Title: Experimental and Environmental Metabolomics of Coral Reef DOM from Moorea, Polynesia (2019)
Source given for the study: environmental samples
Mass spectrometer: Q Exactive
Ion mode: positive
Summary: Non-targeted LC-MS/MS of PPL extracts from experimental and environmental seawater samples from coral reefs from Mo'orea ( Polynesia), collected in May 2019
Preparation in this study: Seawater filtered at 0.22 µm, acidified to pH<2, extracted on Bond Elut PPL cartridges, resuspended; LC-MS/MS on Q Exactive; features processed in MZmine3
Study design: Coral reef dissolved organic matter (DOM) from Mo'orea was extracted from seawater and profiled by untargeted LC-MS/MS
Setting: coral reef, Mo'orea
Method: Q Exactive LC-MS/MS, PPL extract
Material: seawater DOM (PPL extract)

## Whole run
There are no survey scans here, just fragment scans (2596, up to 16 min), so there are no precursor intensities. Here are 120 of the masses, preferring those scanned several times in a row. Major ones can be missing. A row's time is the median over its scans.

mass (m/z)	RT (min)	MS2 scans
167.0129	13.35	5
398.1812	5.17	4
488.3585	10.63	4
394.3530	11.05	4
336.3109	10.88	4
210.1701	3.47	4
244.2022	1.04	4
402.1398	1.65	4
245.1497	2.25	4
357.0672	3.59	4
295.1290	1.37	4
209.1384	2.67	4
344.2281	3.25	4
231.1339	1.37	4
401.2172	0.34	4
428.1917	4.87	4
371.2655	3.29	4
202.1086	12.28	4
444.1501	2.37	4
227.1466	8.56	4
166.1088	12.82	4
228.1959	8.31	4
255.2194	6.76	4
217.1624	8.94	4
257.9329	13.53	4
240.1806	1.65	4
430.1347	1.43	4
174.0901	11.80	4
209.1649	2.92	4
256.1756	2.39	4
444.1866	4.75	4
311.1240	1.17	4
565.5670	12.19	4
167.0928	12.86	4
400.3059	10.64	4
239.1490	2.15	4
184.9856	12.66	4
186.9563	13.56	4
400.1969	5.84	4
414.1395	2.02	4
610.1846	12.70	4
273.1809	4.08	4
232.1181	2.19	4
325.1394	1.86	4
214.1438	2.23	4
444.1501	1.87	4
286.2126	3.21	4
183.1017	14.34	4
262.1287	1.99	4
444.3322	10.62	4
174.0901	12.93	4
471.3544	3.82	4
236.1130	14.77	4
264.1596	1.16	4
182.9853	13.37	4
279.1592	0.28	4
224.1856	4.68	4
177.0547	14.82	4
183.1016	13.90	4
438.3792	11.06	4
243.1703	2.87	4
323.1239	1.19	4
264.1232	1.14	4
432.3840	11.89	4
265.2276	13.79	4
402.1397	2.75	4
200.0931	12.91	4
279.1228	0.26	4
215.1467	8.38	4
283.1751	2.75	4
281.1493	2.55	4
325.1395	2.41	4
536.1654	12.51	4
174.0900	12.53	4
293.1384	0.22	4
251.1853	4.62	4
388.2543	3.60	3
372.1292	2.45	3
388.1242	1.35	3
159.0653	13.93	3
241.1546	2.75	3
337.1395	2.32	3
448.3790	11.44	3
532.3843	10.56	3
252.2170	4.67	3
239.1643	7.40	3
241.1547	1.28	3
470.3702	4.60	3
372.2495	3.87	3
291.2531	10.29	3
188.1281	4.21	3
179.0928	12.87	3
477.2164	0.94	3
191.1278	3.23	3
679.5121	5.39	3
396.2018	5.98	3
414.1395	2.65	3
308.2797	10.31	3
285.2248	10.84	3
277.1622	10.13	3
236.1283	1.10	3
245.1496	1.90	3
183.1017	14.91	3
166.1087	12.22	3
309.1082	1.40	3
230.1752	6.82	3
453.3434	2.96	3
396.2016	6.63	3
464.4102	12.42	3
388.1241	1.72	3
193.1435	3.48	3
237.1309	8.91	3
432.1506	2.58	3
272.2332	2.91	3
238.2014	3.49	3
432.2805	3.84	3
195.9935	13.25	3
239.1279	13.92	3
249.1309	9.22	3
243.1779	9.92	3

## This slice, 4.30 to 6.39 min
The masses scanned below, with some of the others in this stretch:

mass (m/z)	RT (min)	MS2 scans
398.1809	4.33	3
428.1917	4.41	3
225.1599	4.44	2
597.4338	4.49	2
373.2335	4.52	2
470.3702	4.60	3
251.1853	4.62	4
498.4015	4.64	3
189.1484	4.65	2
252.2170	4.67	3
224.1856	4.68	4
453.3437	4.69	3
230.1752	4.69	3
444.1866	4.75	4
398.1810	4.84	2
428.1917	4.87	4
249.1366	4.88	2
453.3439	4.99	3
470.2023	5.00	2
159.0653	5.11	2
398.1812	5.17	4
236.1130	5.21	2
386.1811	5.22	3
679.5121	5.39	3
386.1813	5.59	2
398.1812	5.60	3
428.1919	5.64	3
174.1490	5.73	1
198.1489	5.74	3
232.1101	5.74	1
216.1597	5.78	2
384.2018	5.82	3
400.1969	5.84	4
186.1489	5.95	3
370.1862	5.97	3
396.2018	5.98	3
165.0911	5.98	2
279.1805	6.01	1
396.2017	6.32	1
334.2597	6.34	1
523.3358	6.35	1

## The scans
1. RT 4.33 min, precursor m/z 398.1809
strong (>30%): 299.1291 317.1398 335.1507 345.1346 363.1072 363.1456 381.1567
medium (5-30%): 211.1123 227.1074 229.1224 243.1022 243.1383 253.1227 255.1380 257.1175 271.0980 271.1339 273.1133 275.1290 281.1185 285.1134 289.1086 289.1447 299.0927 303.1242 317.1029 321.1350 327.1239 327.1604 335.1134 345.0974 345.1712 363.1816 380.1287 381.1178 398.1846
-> Likely formula C19H24O8 ([M+NH4]+, ion C19H28NO8+).

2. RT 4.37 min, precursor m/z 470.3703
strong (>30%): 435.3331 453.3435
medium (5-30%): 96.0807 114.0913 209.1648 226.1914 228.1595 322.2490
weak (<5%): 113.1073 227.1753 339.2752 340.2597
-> Tentatively O=C1CCCCCNC(=O)CCCCCNC(=O)CCCCCNC(=O)CCCCCN1 (C24H44N4O4, [M+NH4]+). Confidence 0.63. Class: Lactams.
Peak assignments: 453.3435: C24H45N4O4+; 435.3331: C24H43N4O3+; 340.2597: C18H34N3O3+; 322.2490: C18H32N3O2+; 228.1595: C12H22NO3+; 227.1753: C12H23N2O2+; 226.1914: C12H24N3O+; 209.1648: C12H21N2O+; 114.0913: C6H12NO+; 96.0807: C6H10N+
Candidates for C24H44N4O4 [M+NH4]+, with the chance of each: O=C1CCCCCNC(=O)CCCCCNC(=O)CCCCCNC(=O)CCCCCN1 (63%); none of these (37%)

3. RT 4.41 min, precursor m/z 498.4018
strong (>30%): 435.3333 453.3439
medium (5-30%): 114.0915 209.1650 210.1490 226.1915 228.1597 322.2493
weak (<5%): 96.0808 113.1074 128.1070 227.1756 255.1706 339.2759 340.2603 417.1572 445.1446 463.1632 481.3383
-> Best ion formula, uncertain: C25H56NO8+. This spectrum alone may not be enough to confirm it.

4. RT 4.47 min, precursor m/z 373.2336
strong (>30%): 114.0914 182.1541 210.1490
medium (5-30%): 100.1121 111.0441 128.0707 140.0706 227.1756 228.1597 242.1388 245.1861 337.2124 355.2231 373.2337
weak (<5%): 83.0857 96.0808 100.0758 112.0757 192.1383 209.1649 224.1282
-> [M+H]+ of C18H32N2O6; a weak lead is O=C(O)CCCCC(=O)NCCCCCCNC(=O)CCCCC(=O)O or something close to it. Confidence 0.51. Class: Carboxylic acids and derivatives.
Peak assignments: 373.2337: C18H33N2O6+ (precursor); 355.2231: C18H31N2O5+; 337.2124: C18H29N2O4+; 245.1861: C12H25N2O3+; 242.1388: C12H20NO4+; 228.1597: C12H22NO3+; 227.1756: C12H23N2O2+; 210.1490: C12H20NO2+; 182.1541: C11H20NO+; 140.0706: C7H10NO2+; 128.0707: C6H10NO2+; 114.0914: C6H12NO+; 111.0441: C6H7O2+; 100.1121: C6H14N+
Candidates for C18H32N2O6 [M+H]+, with the chance of each: O=C(O)CCCCC(=O)NCCCCCCNC(=O)CCCCC(=O)O (25%); none of these (75%)

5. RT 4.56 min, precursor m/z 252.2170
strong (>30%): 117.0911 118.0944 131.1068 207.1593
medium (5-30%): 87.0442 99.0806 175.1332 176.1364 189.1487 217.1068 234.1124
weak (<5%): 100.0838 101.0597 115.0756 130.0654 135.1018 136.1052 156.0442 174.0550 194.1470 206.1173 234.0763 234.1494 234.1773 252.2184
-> Likely formula C12H26O4 ([M+NH4]+, ion C12H30NO4+). Confidence 0.89.
Peak assignments: 252.2184: C12H30NO4+ (precursor); 207.1593: C10H23O4+; 189.1487: C10H21O3+; 175.1332: C9H19O3+; 131.1068: C7H15O2+; 117.0911: C6H13O2+; 115.0756: C6H11O2+; 99.0806: C6H11O+; 87.0442: C4H7O2+

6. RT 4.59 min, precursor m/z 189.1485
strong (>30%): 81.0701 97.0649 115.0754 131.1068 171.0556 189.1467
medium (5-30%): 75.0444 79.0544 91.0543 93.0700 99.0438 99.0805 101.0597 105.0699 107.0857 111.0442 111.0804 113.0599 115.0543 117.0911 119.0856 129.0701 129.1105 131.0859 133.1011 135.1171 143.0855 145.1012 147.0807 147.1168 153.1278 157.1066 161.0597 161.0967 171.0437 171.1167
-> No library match. Candidate ion formulas, none certain: C10H21O3+, score 0.60. If right, neutral C10H20O3, [M+H]+. Assuming C10H21O3+: peaks explained: 153.1278 C10H17O+, 135.1171 C10H15+, 131.1068 C7H15O2+, 119.0856 C9H11+, 117.0911 C6H13O2+, 115.0754 C6H11O2+, 111.0804 C7H11O+, 107.0857 C8H11+, 105.0699 C8H9+, 101.0597 C5H9O2+, 99.0805 C6H11O+, 99.0438 C5H7O2+, 97.0649 C6H9O+, 93.0700 C7H9+, 91.0543 C7H7+, 81.0701 C6H9+, 79.0544 C6H7+, 75.0444 C3H7O2+. Precursor loses 2 H2O to 153.1278, 3 H2O to 135.1171.

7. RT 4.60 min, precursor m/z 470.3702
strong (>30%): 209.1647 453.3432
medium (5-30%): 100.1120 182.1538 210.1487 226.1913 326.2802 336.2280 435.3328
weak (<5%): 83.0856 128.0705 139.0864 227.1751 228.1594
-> Tentatively O=C1CCCCC(=O)NCCCCCCNC(=O)CCCCC(=O)NCCCCCCN1 (C24H44N4O4, [M+NH4]+). Confidence 0.68. Class: Lactams.
Peak assignments: 453.3432: C24H45N4O4+; 435.3328: C24H43N4O3+; 326.2802: C18H36N3O2+; 226.1913: C12H24N3O+; 210.1487: C12H20NO2+; 209.1647: C12H21N2O+; 182.1538: C11H20NO+; 100.1120: C6H14N+
Candidates for C24H44N4O4 [M+NH4]+, with the chance of each: O=C1CCCCC(=O)NCCCCCCNC(=O)CCCCC(=O)NCCCCCCN1 (68%); none of these (32%)

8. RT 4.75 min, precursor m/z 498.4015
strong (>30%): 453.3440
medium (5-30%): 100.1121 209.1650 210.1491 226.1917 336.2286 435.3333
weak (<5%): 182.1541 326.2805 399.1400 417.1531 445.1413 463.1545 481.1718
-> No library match. Formula: undetermined. Precursor loses C2H7N to 453.3440. Small ions: 100.1121 C6H14N+.

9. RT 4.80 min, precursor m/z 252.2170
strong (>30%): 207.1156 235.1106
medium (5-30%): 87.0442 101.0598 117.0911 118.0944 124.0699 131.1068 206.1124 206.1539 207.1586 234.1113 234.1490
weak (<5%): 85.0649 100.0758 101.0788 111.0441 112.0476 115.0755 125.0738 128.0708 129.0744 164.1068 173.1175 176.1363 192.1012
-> Best ion formula, uncertain: C12H30NO4+. Another ion of the same compound would help confirm this. Much of the strong signal is not assigned to this ion.

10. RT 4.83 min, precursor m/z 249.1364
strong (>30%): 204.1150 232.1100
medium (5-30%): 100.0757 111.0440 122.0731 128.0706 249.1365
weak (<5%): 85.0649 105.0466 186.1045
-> Likely formula C11H21ClN2O2 ([M+H]+, ion C11H22ClN2O2+). Confidence 0.89. Class: Fatty Acyls.
Peak assignments: 249.1365: C11H22ClN2O2+ (precursor); 232.1100: C11H19ClNO2+; 204.1150: C10H19ClNO+; 128.0706: C6H10NO2+; 122.0731: C5H13ClN+; 111.0440: C6H7O2+; 100.0757: C5H10NO+
Candidates for C11H21ClN2O2 [M+H]+, with the chance of each: NC(=O)CCCCC(=O)NCCCCCCl (in silico) (21%); none of these (79%)

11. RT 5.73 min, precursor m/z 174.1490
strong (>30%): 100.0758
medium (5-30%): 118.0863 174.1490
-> Likely formula C9H19NO2 ([M+H]+, ion C9H20NO2+). Confidence 0.89.
Peak assignments: 174.1490: C9H20NO2+ (precursor); 118.0863: C5H12NO2+; 100.0758: C5H10NO+

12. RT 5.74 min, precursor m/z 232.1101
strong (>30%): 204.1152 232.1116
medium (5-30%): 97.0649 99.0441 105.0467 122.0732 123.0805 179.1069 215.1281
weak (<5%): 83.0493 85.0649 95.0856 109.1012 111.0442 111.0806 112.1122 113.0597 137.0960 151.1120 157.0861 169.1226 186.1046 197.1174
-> Likely formula C11H20ClNO3 ([M+H-H2O]+, ion C11H19ClNO2+). This scan alone may not settle the call. Confidence 0.82.
Peak assignments: 232.1116: C11H19ClNO2+ (precursor); 204.1152: C10H19ClNO+; 186.1046: C10H17ClN+; 123.0805: C8H11O+; 122.0732: C5H13ClN+; 112.1122: C7H14N+; 105.0467: C5H10Cl+; 99.0441: C5H7O2+; 97.0649: C6H9O+; 85.0649: C5H9O+
Candidates, with the chance of each: O=C(O)CCCCC(=O)NCCCCCCl as [M+H-H2O]+ (in silico) (12%); 1-(5-chloropentyl)azepane-2,7-dione, O=C1CCCCC(=O)N1CCCCCCl as [M+H]+ (4%); none of these (84%)

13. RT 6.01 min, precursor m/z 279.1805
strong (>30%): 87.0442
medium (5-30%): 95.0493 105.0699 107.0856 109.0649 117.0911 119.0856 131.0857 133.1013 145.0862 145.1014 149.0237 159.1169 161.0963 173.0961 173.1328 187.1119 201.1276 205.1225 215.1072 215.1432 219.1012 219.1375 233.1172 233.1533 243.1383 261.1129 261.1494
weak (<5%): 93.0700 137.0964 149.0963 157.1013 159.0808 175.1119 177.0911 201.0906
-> Likely formula C13H26O6 ([M+H]+, ion C13H27O6+). Confidence 0.82.
Peak assignments: 177.0911: C11H13O2+; 175.1119: C12H15O+; 161.0963: C11H13O+; 159.1169: C12H15+; 149.0963: C10H13O+; 145.1014: C11H13+; 145.0862: C7H13O3+; 137.0964: C9H13O+; 133.1013: C10H13+; 131.0857: C10H11+; 119.0856: C9H11+; 117.0911: C6H13O2+; 109.0649: C7H9O+; 107.0856: C8H11+; 105.0699: C8H9+; 95.0493: C6H7O+; 93.0700: C7H9+; 87.0442: C4H7O2+

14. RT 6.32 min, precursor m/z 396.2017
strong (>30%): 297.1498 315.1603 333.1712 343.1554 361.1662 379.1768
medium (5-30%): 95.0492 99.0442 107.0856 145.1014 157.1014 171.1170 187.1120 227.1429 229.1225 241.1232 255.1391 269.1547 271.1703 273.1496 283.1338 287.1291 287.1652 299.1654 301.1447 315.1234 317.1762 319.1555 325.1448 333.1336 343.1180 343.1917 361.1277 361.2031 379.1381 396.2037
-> Likely formula C20H26O7 ([M+NH4]+, ion C20H30NO7+).

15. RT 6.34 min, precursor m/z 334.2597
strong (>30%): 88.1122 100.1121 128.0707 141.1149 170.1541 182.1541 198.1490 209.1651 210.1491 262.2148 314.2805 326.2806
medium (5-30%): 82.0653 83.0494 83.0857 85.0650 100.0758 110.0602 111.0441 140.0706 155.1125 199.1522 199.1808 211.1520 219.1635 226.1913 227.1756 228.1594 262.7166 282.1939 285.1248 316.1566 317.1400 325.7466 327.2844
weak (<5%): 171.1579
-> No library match. Candidate ion formulas, none certain: C17H36NO5+, score 0.12. Small ions: 170.1541 C10H20NO+, 128.0707 C6H10NO2+, 111.0441 C6H7O2+, 110.0602 C6H8NO+, 100.1121 C6H14N+, 100.0758 C5H10NO+, 88.1122 C5H14N+, 85.0650 C5H9O+, 83.0857 C6H11+, 83.0494 C5H7O+, 82.0653 C5H8N+.

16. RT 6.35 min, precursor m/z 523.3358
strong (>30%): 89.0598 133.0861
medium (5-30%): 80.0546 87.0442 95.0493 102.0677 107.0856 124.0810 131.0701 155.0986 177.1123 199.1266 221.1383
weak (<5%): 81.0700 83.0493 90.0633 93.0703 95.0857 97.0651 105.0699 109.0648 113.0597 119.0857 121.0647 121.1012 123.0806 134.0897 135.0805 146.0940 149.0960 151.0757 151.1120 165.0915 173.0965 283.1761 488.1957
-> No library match. Candidate ion formulas, none certain: C26H48N2NaO7+, score 0.10. Small ions: 133.0861 C6H13O3+, 131.0701 C6H11O3+, 107.0856 C8H11+, 95.0493 C6H7O+, 89.0598 C4H9O2+, 87.0442 C4H7O2+. Often a marker: 133.0861 (polyethylene glycol unit), 89.0598 (polyethylene glycol unit); isomers are possible.

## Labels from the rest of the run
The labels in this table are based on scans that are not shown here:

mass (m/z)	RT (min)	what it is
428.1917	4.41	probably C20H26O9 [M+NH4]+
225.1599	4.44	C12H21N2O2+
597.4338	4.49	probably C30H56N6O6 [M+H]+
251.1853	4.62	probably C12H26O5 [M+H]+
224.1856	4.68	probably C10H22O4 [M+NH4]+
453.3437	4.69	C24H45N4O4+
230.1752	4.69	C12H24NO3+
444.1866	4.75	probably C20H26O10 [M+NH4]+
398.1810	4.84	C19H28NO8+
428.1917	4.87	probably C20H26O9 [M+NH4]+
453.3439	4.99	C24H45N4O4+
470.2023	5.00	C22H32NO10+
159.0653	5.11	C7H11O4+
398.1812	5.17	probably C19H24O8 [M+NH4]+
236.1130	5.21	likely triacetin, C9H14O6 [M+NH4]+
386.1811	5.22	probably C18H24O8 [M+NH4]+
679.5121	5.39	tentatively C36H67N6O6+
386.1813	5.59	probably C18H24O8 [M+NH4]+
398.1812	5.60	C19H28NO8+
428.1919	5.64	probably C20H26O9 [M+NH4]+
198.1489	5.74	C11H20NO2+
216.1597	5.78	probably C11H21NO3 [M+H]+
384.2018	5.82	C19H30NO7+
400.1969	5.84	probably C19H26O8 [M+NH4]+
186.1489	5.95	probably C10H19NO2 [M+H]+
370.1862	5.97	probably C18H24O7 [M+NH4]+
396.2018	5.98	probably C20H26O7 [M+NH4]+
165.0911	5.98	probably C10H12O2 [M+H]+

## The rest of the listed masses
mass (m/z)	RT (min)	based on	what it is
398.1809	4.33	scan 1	probably C19H24O8 [M+NH4]+
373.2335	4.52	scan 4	tentatively O=C(O)CCCCC(=O)NCCCCCCNC(=O)CCCCC(=O)O or an isomer, C18H32N2O6 [M+H]+, usually a lab contaminant
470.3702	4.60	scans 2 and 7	tentatively O=C1CCCCCNC(=O)CCCCCNC(=O)CCCCCNC(=O)CCCCCN1, C24H44N4O4 [M+NH4]+, usually a lab contaminant
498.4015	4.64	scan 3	tentatively C25H56NO8+
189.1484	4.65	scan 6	not assigned
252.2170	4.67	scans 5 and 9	probably C12H26O4 [M+NH4]+
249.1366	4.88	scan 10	probably C11H21ClN2O2 [M+H]+
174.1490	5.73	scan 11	probably C9H19NO2 [M+H]+
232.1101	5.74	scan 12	probably C11H20ClNO3 [M+H-H2O]+
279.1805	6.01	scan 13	probably C13H26O6 [M+H]+
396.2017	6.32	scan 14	probably C20H26O7 [M+NH4]+
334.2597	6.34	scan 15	not assigned
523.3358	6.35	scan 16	not assigned